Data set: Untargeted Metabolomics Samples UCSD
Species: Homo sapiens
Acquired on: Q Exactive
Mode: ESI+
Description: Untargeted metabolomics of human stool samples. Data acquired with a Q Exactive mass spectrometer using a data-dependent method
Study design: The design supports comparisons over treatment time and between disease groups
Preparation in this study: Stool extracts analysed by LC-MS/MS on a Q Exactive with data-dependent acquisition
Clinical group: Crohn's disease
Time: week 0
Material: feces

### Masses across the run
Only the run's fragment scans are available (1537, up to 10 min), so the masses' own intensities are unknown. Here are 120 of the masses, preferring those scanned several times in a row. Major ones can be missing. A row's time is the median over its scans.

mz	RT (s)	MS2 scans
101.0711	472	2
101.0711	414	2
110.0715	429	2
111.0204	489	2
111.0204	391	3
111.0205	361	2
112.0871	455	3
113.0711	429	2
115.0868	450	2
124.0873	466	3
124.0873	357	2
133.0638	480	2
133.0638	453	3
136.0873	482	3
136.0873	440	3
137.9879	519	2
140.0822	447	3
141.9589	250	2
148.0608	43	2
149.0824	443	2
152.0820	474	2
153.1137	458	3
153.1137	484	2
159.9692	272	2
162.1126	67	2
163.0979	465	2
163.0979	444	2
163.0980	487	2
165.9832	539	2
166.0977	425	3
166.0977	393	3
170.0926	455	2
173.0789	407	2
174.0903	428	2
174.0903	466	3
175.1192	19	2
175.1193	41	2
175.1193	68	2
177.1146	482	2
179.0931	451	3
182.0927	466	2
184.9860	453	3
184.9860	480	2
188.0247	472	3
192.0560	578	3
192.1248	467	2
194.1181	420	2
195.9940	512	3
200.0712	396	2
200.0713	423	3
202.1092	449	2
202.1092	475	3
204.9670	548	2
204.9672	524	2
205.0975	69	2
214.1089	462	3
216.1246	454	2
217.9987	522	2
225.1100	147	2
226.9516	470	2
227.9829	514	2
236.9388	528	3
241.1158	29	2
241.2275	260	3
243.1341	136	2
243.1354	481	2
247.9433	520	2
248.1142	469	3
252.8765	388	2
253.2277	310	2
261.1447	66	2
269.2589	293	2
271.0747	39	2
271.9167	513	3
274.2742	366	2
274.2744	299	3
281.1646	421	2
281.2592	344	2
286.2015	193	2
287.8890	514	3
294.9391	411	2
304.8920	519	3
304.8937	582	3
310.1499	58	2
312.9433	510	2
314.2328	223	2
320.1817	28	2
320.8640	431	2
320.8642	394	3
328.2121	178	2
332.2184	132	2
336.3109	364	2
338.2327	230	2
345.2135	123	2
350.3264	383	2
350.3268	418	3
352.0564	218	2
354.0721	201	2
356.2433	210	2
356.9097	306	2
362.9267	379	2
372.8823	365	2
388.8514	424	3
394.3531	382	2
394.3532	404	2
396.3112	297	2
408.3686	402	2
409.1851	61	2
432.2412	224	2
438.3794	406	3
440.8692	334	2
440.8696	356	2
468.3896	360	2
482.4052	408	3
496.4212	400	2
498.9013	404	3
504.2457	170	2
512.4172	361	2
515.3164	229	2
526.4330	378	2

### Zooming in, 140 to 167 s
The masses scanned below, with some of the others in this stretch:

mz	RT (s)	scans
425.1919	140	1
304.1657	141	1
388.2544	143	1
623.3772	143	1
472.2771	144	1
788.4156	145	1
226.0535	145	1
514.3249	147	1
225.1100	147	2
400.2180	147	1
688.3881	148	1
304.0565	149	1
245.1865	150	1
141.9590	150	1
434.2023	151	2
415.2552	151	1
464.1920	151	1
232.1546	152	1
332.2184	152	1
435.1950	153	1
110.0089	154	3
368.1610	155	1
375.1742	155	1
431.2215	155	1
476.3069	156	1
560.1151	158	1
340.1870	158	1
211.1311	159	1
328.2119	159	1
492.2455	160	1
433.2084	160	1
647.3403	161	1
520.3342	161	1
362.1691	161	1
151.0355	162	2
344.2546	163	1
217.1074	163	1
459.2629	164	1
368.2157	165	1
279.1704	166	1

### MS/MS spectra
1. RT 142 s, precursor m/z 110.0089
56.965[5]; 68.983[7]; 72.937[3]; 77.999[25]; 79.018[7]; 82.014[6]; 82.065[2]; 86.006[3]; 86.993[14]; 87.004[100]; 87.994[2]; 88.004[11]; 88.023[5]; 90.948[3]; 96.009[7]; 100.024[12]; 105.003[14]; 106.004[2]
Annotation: Likely magnesium adduct ion: MgC3H4NO2+.

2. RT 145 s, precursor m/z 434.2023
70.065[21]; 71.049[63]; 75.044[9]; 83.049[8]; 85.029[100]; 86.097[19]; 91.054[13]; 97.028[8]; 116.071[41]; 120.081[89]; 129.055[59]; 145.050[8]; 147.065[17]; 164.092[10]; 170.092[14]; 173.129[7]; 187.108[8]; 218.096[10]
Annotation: Ion formula C19H32NO10+; adduct and structure open.
Annotated peaks:
  71.049 C4H7O+
  75.044 C3H7O2+
  83.049 C5H7O+
  85.029 C4H5O2+
  91.054 C7H7+
  97.028 C5H5O2+
  129.055 C6H9O3+
  145.050 C6H9O4+
  147.065 C6H11O4+
  164.092 C6H14NO4+
  218.096 C16H12N+

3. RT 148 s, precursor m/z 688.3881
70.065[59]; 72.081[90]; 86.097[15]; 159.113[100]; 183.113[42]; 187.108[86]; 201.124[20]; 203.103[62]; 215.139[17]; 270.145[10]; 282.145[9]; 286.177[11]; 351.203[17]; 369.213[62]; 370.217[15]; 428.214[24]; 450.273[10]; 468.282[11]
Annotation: Low-mass fragments fit 159.113 C7H15N2O2+, 86.097 C5H12N+, 72.081 C4H10N+, 70.065 C4H8N+. Possible markers: 70.065 (proline immonium).

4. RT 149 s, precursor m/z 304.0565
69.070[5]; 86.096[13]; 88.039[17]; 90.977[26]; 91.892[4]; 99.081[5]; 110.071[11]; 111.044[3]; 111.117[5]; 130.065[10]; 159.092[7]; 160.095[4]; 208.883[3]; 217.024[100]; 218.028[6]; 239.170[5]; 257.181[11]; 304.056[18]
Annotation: Low-mass fragments fit 130.065 C9H8N+, 88.039 C3H6NO2+, 86.096 C5H12N+. Tentative formulas, best first: C13H10N3O6+ 0.14.

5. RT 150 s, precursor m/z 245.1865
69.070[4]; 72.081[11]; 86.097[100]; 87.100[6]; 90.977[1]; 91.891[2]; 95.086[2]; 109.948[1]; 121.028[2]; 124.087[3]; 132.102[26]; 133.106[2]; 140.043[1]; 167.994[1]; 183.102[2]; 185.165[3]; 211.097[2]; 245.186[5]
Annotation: H-Leu-Ile-OH, C12H24N2O3, [M+H]+, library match (level 2). SMILES CC(CC)C(NC(=O)C(N)CC(C)C)C(=O)O A positional isomer or stereoisomer could give the same spectrum. (Organic acids and derivatives / Carboxylic acids and derivatives).
Annotated peaks:
  69.070 C5H9+
  72.081 C4H10N+
  86.097 C5H12N+
  132.102 C6H14NO2+
  185.165 C10H21N2O+
  245.186 C12H25N2O3+ precursor

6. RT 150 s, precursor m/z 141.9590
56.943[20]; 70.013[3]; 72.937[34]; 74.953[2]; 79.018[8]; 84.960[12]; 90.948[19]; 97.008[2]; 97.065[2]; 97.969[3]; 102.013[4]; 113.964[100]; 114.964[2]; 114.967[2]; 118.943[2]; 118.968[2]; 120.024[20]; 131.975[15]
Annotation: Likely inorganic or metal-containing ion.

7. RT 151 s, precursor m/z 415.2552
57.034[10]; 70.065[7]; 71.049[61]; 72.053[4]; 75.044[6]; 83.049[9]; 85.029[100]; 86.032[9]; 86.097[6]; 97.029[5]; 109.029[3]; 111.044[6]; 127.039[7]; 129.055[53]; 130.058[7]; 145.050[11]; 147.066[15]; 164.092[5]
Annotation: Likely formula C19H34N4O6 ([M+H]+, ion C19H35N4O6+). This scan alone may not settle the call.
Annotated peaks:
  57.034 C3H5O+
  70.065 C4H8N+
  71.049 C4H7O+
  75.044 C3H7O2+
  83.049 C5H7O+
  85.029 C4H5O2+
  86.097 C5H12N+
  97.029 C5H5O2+
  111.044 C6H7O2+
  127.039 C6H7O3+
  129.055 C6H9O3+
  145.050 C6H9O4+
  147.066 C6H11O4+
  164.092 C6H14NO4+

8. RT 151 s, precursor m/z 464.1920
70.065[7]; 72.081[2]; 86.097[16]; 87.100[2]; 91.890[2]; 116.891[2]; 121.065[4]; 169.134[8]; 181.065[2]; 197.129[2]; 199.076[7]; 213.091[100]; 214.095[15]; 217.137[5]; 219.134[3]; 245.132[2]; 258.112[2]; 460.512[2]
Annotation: Low-mass fragments fit 169.134 C9H17N2O+, 86.097 C5H12N+, 70.065 C4H8N+. Possible markers: 86.097 (leucine or isoleucine immonium).

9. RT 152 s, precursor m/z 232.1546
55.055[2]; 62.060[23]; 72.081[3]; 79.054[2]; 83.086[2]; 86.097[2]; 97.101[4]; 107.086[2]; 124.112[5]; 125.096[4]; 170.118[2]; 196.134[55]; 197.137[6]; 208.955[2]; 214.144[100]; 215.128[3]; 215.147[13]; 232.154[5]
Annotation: Ion formula C11H22NO4+; adduct and structure open. Class: Hydroxy acids and derivatives.
Annotated peaks:
  62.060 C2H8NO+
  97.101 C7H13+
  124.112 C8H14N+
  125.096 C8H13O+
  196.134 C11H18NO2+
  214.144 C11H20NO3+
  232.154 C11H22NO4+ precursor

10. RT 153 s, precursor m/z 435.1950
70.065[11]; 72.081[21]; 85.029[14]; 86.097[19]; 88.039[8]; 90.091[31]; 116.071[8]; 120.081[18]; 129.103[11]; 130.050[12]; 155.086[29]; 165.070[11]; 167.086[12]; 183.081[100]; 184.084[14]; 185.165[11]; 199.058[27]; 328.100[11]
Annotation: Tentative formulas, best first: C22H31N2O5S+ 0.77. If right, neutral C22H30N2O5S, [M+H]+. Assuming C22H31N2O5S+: peaks explained: 199.058 C13H11S+, 185.165 C10H21N2O+, 155.086 C12H11+, 130.050 C5H8NO3+, 129.103 C6H13N2O+, 120.081 C8H10N+, 116.071 C5H10NO2+, 90.091 C4H12NO+, 88.039 C3H6NO2+, 86.097 C5H12N+, 85.029 C4H5O2+, 72.081 C4H10N+, 70.065 C4H8N+.

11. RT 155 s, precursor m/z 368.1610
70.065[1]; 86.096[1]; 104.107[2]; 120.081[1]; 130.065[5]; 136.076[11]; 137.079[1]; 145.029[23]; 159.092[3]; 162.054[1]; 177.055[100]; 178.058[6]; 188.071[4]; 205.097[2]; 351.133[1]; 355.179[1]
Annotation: Likely formula C20H21N3O4 ([M+H]+, ion C20H22N3O4+).
Annotated peaks:
  130.065 C9H8N+
  136.076 C8H10NO+
  145.029 C9H5O2+
  177.055 C10H9O3+
  188.071 C11H10NO2+

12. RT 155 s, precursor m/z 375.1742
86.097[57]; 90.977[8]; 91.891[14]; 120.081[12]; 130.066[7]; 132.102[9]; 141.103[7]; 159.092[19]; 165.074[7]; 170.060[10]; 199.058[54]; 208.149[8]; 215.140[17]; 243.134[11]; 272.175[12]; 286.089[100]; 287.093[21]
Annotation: Tentative formulas, best first: C20H27N2O3S+ 0.69; C14H28N2NaO8+ 0.11. If right, neutral C20H26N2O3S, [M+H]+. Assuming C20H27N2O3S+: peaks explained: 286.089 C16H16NO2S+, 215.140 C10H19N2O3+, 199.058 C13H11S+, 170.060 C11H8NO+, 165.074 C10H13S+, 159.092 C10H11N2+, 141.103 C7H13N2O+, 132.102 C6H14NO2+, 130.066 C9H8N+, 120.081 C8H10N+, 86.097 C5H12N+.

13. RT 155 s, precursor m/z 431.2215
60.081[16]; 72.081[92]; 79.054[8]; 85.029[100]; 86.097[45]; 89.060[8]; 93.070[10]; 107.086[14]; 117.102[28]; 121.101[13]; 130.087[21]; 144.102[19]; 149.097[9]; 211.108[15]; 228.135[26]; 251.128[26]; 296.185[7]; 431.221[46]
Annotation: Low-mass fragments fit 149.097 C10H13O+, 144.102 C7H14NO2+, 130.087 C6H12NO2+, 121.101 C9H13+, 117.102 C5H13N2O+, 107.086 C8H11+, 93.070 C7H9+, 89.060 C4H9O2+, 86.097 C5H12N+, 85.029 C4H5O2+, 79.054 C6H7+, 72.081 C4H10N+, 60.081 C3H10N+. Possible markers: 86.097 (leucine or isoleucine immonium), 85.029 (the acylcarnitine marker). Tentative formulas, best first: C20H35N2O6S+ 0.36.

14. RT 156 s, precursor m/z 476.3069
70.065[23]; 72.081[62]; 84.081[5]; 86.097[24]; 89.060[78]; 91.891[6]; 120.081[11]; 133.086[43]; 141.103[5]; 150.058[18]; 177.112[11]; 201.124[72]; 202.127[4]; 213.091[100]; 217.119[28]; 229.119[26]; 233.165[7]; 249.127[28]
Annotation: Tentative composition C20H46NO11+.
Annotated peaks:
  89.060 C4H9O2+
  133.086 C6H13O3+
  177.112 C8H17O4+
  213.091 C14H13O2+
  249.127 C18H17O+

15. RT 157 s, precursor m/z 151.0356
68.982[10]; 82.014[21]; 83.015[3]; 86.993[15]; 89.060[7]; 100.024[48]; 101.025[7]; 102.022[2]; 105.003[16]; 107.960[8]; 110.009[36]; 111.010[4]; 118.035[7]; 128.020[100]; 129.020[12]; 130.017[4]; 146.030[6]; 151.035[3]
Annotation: Likely magnesium adduct ion: MgC5H7N2O2+.

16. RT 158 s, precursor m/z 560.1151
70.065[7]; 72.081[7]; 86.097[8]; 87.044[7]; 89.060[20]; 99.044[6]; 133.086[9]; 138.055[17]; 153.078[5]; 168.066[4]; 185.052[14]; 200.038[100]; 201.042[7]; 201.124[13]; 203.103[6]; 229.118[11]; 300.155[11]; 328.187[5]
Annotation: Tentative composition C22H24F2N3O10S+.
Possible structures for C22H23F2N3O10S [M+H]+ (probability):
  COc1ccnc(CS(=O)c2nc3ccc(OC(F)F)cc3n2C2OC(C(=O)O)C(O)C(O)C2O)c1OC (in silico) 0.17
  other 0.83
Annotated peaks:
  70.065 C4H8N+
  72.081 C4H10N+
  86.097 C5H12N+
  87.044 C4H7O2+
  89.060 C4H9O2+
  99.044 C5H7O2+
  133.086 C6H13O3+
  138.055 C7H8NO2+
  185.052 C8H7F2N2O+
  201.124 C9H17N2O3+
  203.103 C8H15N2O4+
  328.187 C21H24F2N+

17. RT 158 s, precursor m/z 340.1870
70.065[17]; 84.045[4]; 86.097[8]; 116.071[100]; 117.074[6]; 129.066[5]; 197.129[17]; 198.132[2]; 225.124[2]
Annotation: Tentatively CCC(C)C(NC(=O)C1CCC(=O)N1)C(=O)N1CCCC1C(=O)O or a related isomer (C16H25N3O5, [M+H]+).
Annotated peaks:
  70.065 C4H8N+
  86.097 C5H12N+
  116.071 C5H10NO2+
  129.066 C5H9N2O2+
  197.129 C10H17N2O2+

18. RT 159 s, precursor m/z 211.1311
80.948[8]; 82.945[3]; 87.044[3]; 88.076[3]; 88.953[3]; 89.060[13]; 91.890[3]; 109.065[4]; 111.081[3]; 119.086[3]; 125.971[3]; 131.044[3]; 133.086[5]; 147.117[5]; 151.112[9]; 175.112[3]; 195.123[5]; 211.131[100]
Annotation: Low-mass fragments fit 151.112 C10H15O+, 147.117 C11H15+, 133.086 C6H13O3+, 119.086 C9H11+, 89.060 C4H9O2+, 88.076 C4H10NO+, 87.044 C4H7O2+. Possible markers: 133.086 (polyethylene glycol unit), 89.060 (polyethylene glycol unit).

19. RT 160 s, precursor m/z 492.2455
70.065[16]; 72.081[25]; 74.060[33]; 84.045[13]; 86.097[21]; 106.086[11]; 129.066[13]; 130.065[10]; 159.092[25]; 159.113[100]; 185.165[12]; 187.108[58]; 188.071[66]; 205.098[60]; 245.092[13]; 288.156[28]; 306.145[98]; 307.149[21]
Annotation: Likely formula C23H33N5O7 ([M+H]+, ion C23H34N5O7+).
Possible structures for C23H33N5O7 [M+H]+ (probability):
  CC(C)C(NC(=O)C(N)CO)C(=O)NC(C(=O)NC(Cc1c[nH]c2ccccc12)C(=O)O)C(C)O (in silico) 0.21
  other 0.79
Annotated peaks:
  70.065 C4H8N+
  72.081 C4H10N+
  74.060 C3H8NO+
  84.045 C4H6NO+
  86.097 C5H12N+
  106.086 C4H12NO2+
  129.066 C5H9N2O2+
  130.065 C9H8N+
  159.092 C10H11N2+
  159.113 C7H15N2O2+
  185.165 C10H21N2O+
  187.108 C8H15N2O3+
  188.071 C11H10NO2+
  205.098 C11H13N2O2+
  245.092 C13H13N2O3+
  288.156 C12H22N3O5+
  306.145 C15H20N3O4+

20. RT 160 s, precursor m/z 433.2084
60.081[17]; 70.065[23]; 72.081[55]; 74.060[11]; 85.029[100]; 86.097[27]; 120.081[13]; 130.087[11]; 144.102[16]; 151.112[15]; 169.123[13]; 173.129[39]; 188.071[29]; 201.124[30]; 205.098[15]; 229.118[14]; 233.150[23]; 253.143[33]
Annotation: Tentatively CC(C)C(N)C(=O)NC(CCC(=O)O)C(=O)NC(Cc1c[nH]c2ccccc12)C(=O)O or a related isomer (C21H28N4O6, [M+H]+).
Possible structures for C21H28N4O6 [M+H]+ (probability):
  CC(C)C(N)C(=O)NC(CCC(=O)O)C(=O)NC(Cc1c[nH]c2ccccc12)C(=O)O 0.14
  other 0.86
Annotated peaks:
  60.081 C3H10N+
  70.065 C4H8N+
  72.081 C4H10N+
  74.060 C3H8NO+
  85.029 C4H5O2+
  86.097 C5H12N+
  120.081 C8H10N+
  130.087 C6H12NO2+
  144.102 C7H14NO2+
  151.112 C10H15O+
  169.123 C10H17O2+
  173.129 C8H17N2O2+
  188.071 C11H10NO2+
  201.124 C9H17N2O3+
  205.098 C11H13N2O2+
  229.118 C10H17N2O4+
  233.150 C10H21N2O4+
  253.143 C14H21O4+

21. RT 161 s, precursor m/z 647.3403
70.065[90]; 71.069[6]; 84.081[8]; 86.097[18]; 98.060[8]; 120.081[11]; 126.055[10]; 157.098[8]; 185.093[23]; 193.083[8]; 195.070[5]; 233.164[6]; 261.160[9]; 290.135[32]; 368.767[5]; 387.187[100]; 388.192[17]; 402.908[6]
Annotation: Likely formula C31H46N6O9 ([M+H]+, ion C31H47N6O9+). Class: Polypeptides.
Annotated peaks:
  70.065 C4H8N+
  84.081 C5H10N+
  86.097 C5H12N+
  98.060 C5H8NO+
  120.081 C8H10N+
  126.055 C6H8NO2+
  157.098 C7H13N2O2+
  185.093 C8H13N2O3+
  193.083 C6H13N2O5+
  261.160 C15H21N2O2+
  290.135 C11H20N3O6+
  387.187 C16H27N4O7+

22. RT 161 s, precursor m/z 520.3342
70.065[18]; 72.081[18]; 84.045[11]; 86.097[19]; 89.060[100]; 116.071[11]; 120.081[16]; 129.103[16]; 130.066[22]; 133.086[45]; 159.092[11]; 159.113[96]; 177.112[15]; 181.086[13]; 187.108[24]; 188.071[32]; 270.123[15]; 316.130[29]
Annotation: Tentative composition C22H50NO12+. This scan alone may not settle the call.
Annotated peaks:
  89.060 C4H9O2+
  133.086 C6H13O3+
  177.112 C8H17O4+
  181.086 C10H13O3+
  188.071 C11H10NO2+

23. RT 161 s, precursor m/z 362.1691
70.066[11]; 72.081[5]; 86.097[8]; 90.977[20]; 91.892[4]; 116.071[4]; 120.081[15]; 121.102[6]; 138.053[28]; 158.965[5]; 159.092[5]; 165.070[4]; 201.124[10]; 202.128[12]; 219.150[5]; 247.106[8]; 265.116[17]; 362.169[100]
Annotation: Elutes with scan 17, and together they fit one molecule, C16H25N3O5, as [M+H]+ there and [M+Na]+ here. Tentatively CCC(C)C(NC(=O)C1CCC(=O)N1)C(=O)N1CCCC1C(=O)O or a related isomer (C16H25N3O5, [M+Na]+). This ion alone may not settle the call.
Annotated peaks:
  70.066 C4H8N+
  72.081 C4H10N+
  86.097 C5H12N+
  116.071 C5H10NO2+
  120.081 C8H10N+
  121.102 C9H13+
  138.053 C5H9NNaO2+
  159.092 C10H11N2+
  165.070 C13H9+
  201.124 C9H17N2O3+
  219.150 C13H19N2O+
  247.106 C11H16N2NaO3+
  265.116 C11H18N2NaO4+
  362.169 C16H25N3NaO5+ precursor

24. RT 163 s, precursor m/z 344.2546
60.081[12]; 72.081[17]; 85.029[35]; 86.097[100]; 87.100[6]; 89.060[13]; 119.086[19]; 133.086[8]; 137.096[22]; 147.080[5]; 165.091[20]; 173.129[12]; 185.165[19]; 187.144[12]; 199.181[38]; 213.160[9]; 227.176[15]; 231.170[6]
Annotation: Likely formula C17H33N3O4 ([M+H]+, ion C17H34N3O4+).
Possible structures for C17H33N3O4 [M+H]+ (probability):
  Ile-Leu-Val, CCC(C)C(N)C(=O)NC(CC(C)C)C(=O)NC(C(=O)O)C(C)C 0.07
  Leu-Leu-Val, CC(C)CC(N)C(=O)NC(CC(C)C)C(=O)NC(C(=O)O)C(C)C 0.06
  Ile-Ile-Val, CCC(C)C(N)C(=O)NC(C(=O)NC(C(=O)O)C(C)C)C(C)CC 0.05
  Leu-Ile-Val, CCC(C)C(NC(=O)C(N)CC(C)C)C(=O)NC(C(=O)O)C(C)C 0.05
  other 0.77
Annotated peaks:
  60.081 C3H10N+
  72.081 C4H10N+
  85.029 C4H5O2+
  86.097 C5H12N+
  119.086 C9H11+
  137.096 C9H13O+
  147.080 C10H11O+
  165.091 C10H13O2+
  173.129 C8H17N2O2+
  185.165 C10H21N2O+
  187.144 C9H19N2O2+
  199.181 C11H23N2O+
  213.160 C11H21N2O2+
  227.176 C12H23N2O2+
  231.170 C11H23N2O3+

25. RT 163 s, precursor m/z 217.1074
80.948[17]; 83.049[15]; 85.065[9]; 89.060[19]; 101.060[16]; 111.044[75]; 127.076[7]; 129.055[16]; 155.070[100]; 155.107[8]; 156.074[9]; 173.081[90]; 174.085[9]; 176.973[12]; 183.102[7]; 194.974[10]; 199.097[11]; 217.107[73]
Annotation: Ion formula C10H17O5+; adduct and structure open.
Annotated peaks:
  83.049 C5H7O+
  85.065 C5H9O+
  89.060 C4H9O2+
  101.060 C5H9O2+
  111.044 C6H7O2+
  127.076 C7H11O2+
  129.055 C6H9O3+
  155.070 C8H11O3+
  155.107 C9H15O2+
  173.081 C8H13O4+
  199.097 C10H15O4+
  217.107 C10H17O5+ precursor

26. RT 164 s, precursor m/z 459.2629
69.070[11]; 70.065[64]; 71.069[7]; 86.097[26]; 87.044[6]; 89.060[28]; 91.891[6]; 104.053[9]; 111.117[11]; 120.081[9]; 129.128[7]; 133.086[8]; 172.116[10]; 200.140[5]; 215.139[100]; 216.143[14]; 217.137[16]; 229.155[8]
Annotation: Likely formula C21H38N4O5S ([M+H]+, ion C21H39N4O5S+).
Possible structures for C21H38N4O5S [M+H]+ (probability):
  CCC(C)C(NC(=O)C(N)CCSC)C(=O)N1CCCC1C(=O)NC(C(=O)O)C(C)C (in silico) 0.09
  CSCCC(N)C(=O)NC(CC(C)C)C(=O)N1CCCC1C(=O)NC(C(=O)O)C(C)C (in silico) 0.03
  other 0.88
Annotated peaks:
  69.070 C5H9+
  70.065 C4H8N+
  86.097 C5H12N+
  87.044 C4H7O2+
  104.053 C4H10NS+
  111.117 C8H15+
  120.081 C8H10N+
  129.128 C8H17O+
  172.116 C9H18NS+
  200.140 C9H18N3O2+
  215.139 C10H19N2O3+
  217.137 C10H21N2OS+
  229.155 C11H21N2O3+

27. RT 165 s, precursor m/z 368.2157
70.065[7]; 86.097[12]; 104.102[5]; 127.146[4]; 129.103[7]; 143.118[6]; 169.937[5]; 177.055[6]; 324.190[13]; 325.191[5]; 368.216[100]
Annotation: Tentative composition C16H31N3NaO5+. This scan alone may not settle the call.
Annotated peaks:
  70.065 C4H8N+
  86.097 C5H12N+
  129.103 C6H13N2O+
  143.118 C7H15N2O+
  177.055 C10H9O3+
  324.190 C14H27N3NaO4+
  368.216 C16H31N3NaO5+ precursor

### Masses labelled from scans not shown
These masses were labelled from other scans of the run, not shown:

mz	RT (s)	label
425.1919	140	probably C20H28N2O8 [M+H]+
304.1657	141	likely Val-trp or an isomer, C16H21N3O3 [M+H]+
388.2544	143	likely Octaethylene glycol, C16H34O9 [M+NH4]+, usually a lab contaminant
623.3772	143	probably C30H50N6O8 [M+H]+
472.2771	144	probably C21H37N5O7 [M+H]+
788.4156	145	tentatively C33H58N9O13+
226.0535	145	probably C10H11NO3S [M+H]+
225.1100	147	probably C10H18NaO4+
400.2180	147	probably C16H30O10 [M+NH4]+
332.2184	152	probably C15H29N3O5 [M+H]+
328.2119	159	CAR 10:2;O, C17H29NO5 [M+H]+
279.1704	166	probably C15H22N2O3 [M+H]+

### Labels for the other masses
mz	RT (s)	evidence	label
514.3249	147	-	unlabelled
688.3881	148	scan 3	unlabelled
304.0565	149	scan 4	unlabelled
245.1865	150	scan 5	putatively H-Leu-Ile-OH or an isomer, C12H24N2O3 [M+H]+
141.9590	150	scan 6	probably an inorganic or metal-containing ion
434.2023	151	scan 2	C19H32NO10+
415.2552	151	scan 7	probably C19H34N4O6 [M+H]+
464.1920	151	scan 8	unlabelled
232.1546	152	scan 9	C11H22NO4+
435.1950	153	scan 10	unlabelled
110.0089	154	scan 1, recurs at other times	probably a magnesium adduct ion (perhaps background, or a peak's tail)
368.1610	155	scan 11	probably C20H21N3O4 [M+H]+
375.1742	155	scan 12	unlabelled
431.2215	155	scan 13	unlabelled
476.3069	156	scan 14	tentatively C20H46NO11+
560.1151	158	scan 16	tentatively C22H24F2N3O10S+
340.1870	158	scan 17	tentatively CCC(C)C(NC(=O)C1CCC(=O)N1)C(=O)N1CCCC1C(=O)O or an isomer, C16H25N3O5 [M+H]+
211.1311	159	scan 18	unlabelled
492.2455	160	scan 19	probably C23H33N5O7 [M+H]+
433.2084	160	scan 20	tentatively CC(C)C(N)C(=O)NC(CCC(=O)O)C(=O)NC(Cc1c[nH]c2ccccc12)C(=O)O or an isomer, C21H28N4O6 [M+H]+
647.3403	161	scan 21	probably C31H46N6O9 [M+H]+
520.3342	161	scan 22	tentatively C22H50NO12+
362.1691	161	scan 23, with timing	probably [M+Na]+ of the molecule that gives 340.1870 (tentatively CCC(C)C(NC(=O)C1CCC(=O)N1)C(=O)N1CCCC1C(=O)O or an isomer)
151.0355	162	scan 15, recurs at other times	probably a magnesium adduct ion (perhaps background, or a peak's tail)
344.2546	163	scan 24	probably C17H33N3O4 [M+H]+
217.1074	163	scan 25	C10H17O5+
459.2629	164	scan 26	probably C21H38N4O5S [M+H]+
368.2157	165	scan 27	tentatively C16H31N3NaO5+

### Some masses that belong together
- At 158 s, 2 masses probably come from one molecule, tentatively CCC(C)C(NC(=O)C1CCC(=O)N1)C(=O)N1CCCC1C(=O)O or an isomer (C16H25N3O5): 340.1870 [M+H]+ and 362.1691 [M+Na]+.